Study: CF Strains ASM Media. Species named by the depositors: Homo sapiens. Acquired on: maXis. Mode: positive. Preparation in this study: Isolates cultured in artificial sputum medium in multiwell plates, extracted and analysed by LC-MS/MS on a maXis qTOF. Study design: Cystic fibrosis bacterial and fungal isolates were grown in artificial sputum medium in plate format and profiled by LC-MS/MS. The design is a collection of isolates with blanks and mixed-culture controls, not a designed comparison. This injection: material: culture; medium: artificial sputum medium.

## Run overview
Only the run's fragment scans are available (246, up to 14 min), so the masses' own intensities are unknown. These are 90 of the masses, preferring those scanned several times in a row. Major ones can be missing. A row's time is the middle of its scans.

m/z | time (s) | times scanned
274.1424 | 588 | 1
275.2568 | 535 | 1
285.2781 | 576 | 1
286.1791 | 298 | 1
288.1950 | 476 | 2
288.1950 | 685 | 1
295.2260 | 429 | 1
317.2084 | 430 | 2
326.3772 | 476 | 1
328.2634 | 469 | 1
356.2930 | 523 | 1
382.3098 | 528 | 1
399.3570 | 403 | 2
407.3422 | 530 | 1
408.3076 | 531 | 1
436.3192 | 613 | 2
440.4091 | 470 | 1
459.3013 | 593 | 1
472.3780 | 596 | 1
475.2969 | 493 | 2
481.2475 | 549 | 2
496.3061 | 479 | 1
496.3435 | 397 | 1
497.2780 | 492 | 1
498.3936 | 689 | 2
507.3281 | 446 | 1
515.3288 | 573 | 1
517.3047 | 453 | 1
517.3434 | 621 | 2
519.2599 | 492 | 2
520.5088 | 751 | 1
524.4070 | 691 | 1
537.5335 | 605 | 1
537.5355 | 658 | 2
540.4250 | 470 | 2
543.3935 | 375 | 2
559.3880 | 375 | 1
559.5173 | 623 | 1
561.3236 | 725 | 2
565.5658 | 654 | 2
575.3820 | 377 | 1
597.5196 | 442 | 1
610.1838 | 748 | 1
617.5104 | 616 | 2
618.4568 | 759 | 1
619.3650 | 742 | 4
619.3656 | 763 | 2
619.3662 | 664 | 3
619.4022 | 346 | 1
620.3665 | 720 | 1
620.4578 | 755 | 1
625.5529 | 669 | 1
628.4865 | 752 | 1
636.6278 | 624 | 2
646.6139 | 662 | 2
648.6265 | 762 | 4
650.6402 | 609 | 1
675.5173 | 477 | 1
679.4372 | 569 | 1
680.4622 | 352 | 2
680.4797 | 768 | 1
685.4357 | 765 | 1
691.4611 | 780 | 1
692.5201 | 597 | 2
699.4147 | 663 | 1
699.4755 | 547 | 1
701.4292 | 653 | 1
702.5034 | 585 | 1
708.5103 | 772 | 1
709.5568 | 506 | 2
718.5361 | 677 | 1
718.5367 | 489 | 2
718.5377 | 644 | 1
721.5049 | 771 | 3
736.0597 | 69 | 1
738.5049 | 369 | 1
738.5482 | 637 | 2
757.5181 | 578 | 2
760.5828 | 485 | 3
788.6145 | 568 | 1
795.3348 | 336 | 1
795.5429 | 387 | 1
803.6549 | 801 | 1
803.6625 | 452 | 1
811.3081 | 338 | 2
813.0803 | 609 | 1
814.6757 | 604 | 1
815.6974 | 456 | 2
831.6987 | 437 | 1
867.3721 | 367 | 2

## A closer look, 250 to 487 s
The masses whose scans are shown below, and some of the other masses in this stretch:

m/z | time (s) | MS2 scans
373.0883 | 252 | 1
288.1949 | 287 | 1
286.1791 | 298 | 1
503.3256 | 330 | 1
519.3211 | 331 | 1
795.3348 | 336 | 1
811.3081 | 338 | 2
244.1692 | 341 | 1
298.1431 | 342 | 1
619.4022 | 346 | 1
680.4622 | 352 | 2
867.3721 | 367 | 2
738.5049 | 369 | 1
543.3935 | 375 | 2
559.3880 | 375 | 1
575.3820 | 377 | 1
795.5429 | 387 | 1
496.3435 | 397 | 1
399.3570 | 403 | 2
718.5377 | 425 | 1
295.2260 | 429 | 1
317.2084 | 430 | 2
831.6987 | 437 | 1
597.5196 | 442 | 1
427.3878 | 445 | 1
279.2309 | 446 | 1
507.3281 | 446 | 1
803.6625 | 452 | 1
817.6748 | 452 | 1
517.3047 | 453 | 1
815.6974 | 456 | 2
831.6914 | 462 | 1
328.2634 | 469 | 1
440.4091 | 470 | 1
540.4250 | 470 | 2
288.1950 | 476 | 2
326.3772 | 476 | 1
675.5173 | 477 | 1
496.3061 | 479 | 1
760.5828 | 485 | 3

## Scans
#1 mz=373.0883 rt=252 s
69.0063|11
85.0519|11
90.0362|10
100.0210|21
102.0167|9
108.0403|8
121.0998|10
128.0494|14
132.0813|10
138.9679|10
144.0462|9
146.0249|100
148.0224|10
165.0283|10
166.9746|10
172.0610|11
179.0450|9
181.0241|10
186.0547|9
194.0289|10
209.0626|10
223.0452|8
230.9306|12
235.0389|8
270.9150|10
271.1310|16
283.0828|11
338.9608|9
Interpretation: Small ions: 132.0813 C9H10N+, 128.0494 C9H6N+. Formula candidates: C15H21N2O5S2+ 0.18. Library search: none.

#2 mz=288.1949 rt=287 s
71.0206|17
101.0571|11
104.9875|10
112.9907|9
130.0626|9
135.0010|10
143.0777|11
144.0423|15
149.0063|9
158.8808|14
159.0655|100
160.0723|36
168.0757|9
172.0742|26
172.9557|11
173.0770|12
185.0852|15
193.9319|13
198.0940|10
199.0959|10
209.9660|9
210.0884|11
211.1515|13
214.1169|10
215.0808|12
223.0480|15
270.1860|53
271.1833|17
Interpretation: Ion formula probably C18H26NO2+. Much of the strong signal is not assigned to this ion.

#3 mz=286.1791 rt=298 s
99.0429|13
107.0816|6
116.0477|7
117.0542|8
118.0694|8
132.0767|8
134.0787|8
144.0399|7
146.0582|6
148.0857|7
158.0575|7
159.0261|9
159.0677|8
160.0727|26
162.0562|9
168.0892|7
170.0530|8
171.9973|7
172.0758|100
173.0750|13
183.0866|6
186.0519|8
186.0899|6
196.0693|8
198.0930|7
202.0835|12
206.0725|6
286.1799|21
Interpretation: C18H24NO2+; most likely C18H23NO2 as [M+H]+. No structure assigned.
Peak assignments: 99.0429: C5H7O2+ (C13H17N lost); 162.0562: C9H8NO2+ (C9H16 lost); 172.0758: C11H10NO+ (C7H14O lost); 186.0899: C12H12NO+ (C6H12O lost); 198.0930: C13H12NO+ (C5H12O lost); 286.1799: precursor

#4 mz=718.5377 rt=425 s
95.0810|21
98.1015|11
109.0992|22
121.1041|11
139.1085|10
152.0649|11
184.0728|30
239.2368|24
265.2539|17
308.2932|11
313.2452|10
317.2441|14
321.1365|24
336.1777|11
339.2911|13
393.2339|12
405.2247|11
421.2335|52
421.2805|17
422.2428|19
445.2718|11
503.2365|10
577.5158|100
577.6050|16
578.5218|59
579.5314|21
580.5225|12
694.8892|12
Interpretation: Composition C39H77NO8P+; not identified further.
Peak assignments: 184.0728: C5H15NO4P+; 239.2368: C16H31O+; 265.2539: C18H33O+; 308.2932: C20H38NO+; 339.2911: C21H39O3+; 421.2335: C20H38O7P+; 445.2718: C23H42O6P+; 577.5158: C37H69O4+ (C2H8NO4P lost)

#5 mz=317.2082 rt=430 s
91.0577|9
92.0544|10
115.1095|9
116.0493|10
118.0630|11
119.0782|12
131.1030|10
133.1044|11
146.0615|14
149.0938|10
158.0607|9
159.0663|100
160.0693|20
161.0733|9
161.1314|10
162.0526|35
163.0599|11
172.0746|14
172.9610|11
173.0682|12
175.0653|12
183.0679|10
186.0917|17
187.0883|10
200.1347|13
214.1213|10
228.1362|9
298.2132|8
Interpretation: Ion formula probably C18H30NaO3+. Another ion of the same compound would help confirm this. Much of the strong signal is not assigned to this ion.

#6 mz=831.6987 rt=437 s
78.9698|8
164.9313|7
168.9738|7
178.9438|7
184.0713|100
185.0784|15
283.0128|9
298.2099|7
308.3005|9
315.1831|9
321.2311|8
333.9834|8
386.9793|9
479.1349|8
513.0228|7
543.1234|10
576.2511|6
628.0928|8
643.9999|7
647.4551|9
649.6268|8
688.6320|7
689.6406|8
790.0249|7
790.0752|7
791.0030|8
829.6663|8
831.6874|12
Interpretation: Ion formula probably C47H96N2O7P+.

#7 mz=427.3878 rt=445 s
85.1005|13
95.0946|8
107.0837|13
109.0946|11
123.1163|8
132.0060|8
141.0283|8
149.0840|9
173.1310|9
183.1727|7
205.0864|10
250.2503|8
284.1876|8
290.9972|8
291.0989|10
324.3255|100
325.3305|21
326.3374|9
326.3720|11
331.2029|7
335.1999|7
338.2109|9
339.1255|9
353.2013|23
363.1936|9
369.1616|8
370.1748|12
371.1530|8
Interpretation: C25H51N2O3+; most likely C25H50N2O3 as [M+H]+. No structure assigned. A better scan would help confirm this.
Ranked candidates for C25H50N2O3 [M+H]+: 35% carboxymethyl-dimethyl-[3-(octadecanoylamino)propyl]azanium, CCCCCCCCCCCCCCCCCC(=O)NCCC[N+](C)(C)CC(=O)[O-]; 4% CC(C)CCCCCCCCCCCCCCC(=O)NCCC[N+](C)(C)CC(=O)[O-]; 61% not listed
Peak assignments: 85.1005: C6H13+; 123.1163: C9H15+; 324.3255: C21H42NO+ (C4H9NO2 lost)

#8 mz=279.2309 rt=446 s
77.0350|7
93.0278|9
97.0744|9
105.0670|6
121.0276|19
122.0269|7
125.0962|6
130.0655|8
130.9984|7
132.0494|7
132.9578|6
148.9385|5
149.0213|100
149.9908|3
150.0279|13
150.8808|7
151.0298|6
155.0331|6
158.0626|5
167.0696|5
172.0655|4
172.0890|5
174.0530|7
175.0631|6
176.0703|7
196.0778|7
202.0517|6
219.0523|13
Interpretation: Ion formula probably C18H31O2+. A better scan would help confirm this. Much of the strong signal is not assigned to this ion.

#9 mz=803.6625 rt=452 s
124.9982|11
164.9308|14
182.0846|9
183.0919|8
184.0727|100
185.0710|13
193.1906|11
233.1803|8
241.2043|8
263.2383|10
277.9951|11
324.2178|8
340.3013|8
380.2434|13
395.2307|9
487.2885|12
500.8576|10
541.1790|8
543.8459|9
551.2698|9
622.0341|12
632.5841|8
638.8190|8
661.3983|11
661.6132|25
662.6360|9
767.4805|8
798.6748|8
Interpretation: Ion formula probably C45H92N2O7P+.
Peak assignments: 124.9982: C4HN2O3+; 184.0727: C5H15NO4P+; 185.0710: C11H9N2O+; 263.2383: C18H31O+; 324.2178: C18H30NO4+; 340.3013: C24H38N+

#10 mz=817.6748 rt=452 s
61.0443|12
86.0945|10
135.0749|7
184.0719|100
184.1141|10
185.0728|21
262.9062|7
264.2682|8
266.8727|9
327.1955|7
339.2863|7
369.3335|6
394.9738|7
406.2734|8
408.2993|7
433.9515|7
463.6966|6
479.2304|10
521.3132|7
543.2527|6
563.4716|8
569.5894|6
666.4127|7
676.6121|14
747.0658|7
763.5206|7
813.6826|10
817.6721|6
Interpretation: Tentatively the lipid PC O-38:2 (C46H90NO7P, [M+NH4]+). A better scan would help confirm this.
Peak assignments: 184.0719: C5H15NO4P+; 264.2682: C18H34N+; 369.3335: C23H45O3+; 817.6721: precursor

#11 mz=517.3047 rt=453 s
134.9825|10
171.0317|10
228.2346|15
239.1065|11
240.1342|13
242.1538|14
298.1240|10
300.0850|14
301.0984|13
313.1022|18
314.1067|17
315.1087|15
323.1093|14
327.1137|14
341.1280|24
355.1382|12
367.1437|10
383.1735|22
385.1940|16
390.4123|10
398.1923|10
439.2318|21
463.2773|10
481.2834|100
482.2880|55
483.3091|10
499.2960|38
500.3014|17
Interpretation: Precursor loses H2O to 499.2960, 2 H2O to 481.2834. No formula scored well. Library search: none.

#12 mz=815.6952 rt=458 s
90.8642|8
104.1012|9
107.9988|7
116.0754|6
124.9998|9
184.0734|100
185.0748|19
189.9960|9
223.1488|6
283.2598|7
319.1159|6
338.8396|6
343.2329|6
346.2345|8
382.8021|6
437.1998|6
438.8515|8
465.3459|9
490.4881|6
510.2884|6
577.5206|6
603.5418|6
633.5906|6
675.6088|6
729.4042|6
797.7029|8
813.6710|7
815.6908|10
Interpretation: C47H96N2O6P+; most likely C47H95N2O6P as [M+H]+. No structure assigned.
Peak assignments: 124.9998: C2H6O4P+; 184.0734: C5H15NO4P+; 223.1488: C17H19+; 343.2329: C14H36N2O5P+; 465.3459: C23H50N2O5P+; 675.6088: C40H84O5P+ (C7H12N2O lost); 815.6908: precursor

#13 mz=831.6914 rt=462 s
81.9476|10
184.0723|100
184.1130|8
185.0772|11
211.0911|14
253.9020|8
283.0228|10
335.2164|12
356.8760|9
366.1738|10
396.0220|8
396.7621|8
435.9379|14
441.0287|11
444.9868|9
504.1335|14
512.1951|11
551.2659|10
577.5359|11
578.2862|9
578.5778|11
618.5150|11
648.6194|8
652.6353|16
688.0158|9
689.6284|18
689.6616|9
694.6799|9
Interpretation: Ion formula probably C47H96N2O7P+. A better scan would help confirm this.

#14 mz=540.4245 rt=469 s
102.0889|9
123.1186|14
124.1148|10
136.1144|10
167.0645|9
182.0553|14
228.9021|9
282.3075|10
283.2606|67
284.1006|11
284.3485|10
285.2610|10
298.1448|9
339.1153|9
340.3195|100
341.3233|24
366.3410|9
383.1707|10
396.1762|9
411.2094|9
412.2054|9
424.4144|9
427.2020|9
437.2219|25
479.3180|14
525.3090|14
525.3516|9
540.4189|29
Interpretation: Ion formula probably C31H58NO6+.

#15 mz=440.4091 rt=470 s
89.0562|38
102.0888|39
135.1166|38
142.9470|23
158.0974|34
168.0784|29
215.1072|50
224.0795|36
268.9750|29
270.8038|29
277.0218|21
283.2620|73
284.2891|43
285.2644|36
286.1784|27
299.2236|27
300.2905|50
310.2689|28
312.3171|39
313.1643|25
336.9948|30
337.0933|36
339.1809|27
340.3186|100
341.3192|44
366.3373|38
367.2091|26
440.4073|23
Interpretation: Ion formula probably C27H54NO3+. Much of the strong signal is not assigned to this ion.

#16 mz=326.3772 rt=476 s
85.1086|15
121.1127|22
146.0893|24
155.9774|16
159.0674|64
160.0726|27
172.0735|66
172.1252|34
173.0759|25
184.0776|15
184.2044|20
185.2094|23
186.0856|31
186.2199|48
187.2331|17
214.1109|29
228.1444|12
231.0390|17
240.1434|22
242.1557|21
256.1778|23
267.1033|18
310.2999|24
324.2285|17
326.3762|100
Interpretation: Composition C22H48N+; not identified further. A better scan would help confirm this. Much of the strong signal is not assigned to this ion.

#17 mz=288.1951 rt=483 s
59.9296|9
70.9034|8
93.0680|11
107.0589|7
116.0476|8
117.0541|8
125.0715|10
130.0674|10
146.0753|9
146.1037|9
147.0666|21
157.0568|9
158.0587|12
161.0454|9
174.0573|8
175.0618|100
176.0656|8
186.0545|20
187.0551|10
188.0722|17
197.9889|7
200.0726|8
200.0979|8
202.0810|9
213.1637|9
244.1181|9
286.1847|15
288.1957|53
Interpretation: Composition C18H26NO2+; not identified further.
Peak assignments: 158.0587: C10H8NO+ (C8H18O lost); 188.0722: C11H10NO2+ (C7H16 lost); 213.1637: C16H21+ (C2H5NO2 lost); 288.1957: precursor

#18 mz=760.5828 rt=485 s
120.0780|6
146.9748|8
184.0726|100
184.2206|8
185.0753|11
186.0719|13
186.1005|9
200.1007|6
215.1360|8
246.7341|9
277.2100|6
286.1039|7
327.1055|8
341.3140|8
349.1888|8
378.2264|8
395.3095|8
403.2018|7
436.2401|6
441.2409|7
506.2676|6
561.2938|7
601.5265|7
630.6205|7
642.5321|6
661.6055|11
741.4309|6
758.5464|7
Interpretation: PC 34:1, C42H82NO8P, [M+H]+; phosphatidylcholine by its class-specific fragments.
Peak assignments: 184.0726: C5H15NO4P+; 286.1039: C9H21NO7P+; 378.2264: C21H32NO5+; 403.2018: C23H32O4P+

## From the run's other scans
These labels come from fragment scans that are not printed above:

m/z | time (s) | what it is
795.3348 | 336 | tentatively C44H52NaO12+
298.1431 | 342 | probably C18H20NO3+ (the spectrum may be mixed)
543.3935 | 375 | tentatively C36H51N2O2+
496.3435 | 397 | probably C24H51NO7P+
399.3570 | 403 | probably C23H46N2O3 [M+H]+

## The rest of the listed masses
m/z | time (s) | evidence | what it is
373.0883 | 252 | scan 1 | unknown
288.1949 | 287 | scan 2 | tentatively C18H26NO2+ (the spectrum may be mixed)
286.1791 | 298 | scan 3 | probably C18H23NO2 [M+H]+
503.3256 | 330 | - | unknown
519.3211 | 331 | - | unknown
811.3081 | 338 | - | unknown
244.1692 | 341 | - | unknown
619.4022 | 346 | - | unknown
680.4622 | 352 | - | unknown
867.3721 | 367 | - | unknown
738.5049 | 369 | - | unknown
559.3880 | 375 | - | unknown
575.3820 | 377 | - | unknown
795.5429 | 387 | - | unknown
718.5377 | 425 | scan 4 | C39H77NO8P+
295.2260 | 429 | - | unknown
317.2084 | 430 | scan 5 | tentatively C18H30NaO3+ (the spectrum may be mixed)
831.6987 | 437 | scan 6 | tentatively C47H96N2O7P+
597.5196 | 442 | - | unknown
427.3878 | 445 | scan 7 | probably C25H50N2O3 [M+H]+
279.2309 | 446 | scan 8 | tentatively C18H31O2+ (the spectrum may be mixed)
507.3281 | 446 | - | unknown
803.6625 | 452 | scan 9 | tentatively C45H92N2O7P+
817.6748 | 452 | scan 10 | tentatively PC O-38:2, C46H90NO7P [M+NH4]+
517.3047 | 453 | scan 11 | unknown
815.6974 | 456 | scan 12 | probably C47H95N2O6P [M+H]+
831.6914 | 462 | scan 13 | tentatively C47H96N2O7P+
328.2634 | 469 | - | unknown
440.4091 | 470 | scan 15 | tentatively C27H54NO3+ (the spectrum may be mixed)
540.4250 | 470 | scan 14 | tentatively C31H58NO6+
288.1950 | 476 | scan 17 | C18H26NO2+
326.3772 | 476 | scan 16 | probably C22H48N+ (the spectrum may be mixed)
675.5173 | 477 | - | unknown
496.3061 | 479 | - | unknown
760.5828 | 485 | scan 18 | PC 34:1, C42H82NO8P [M+H]+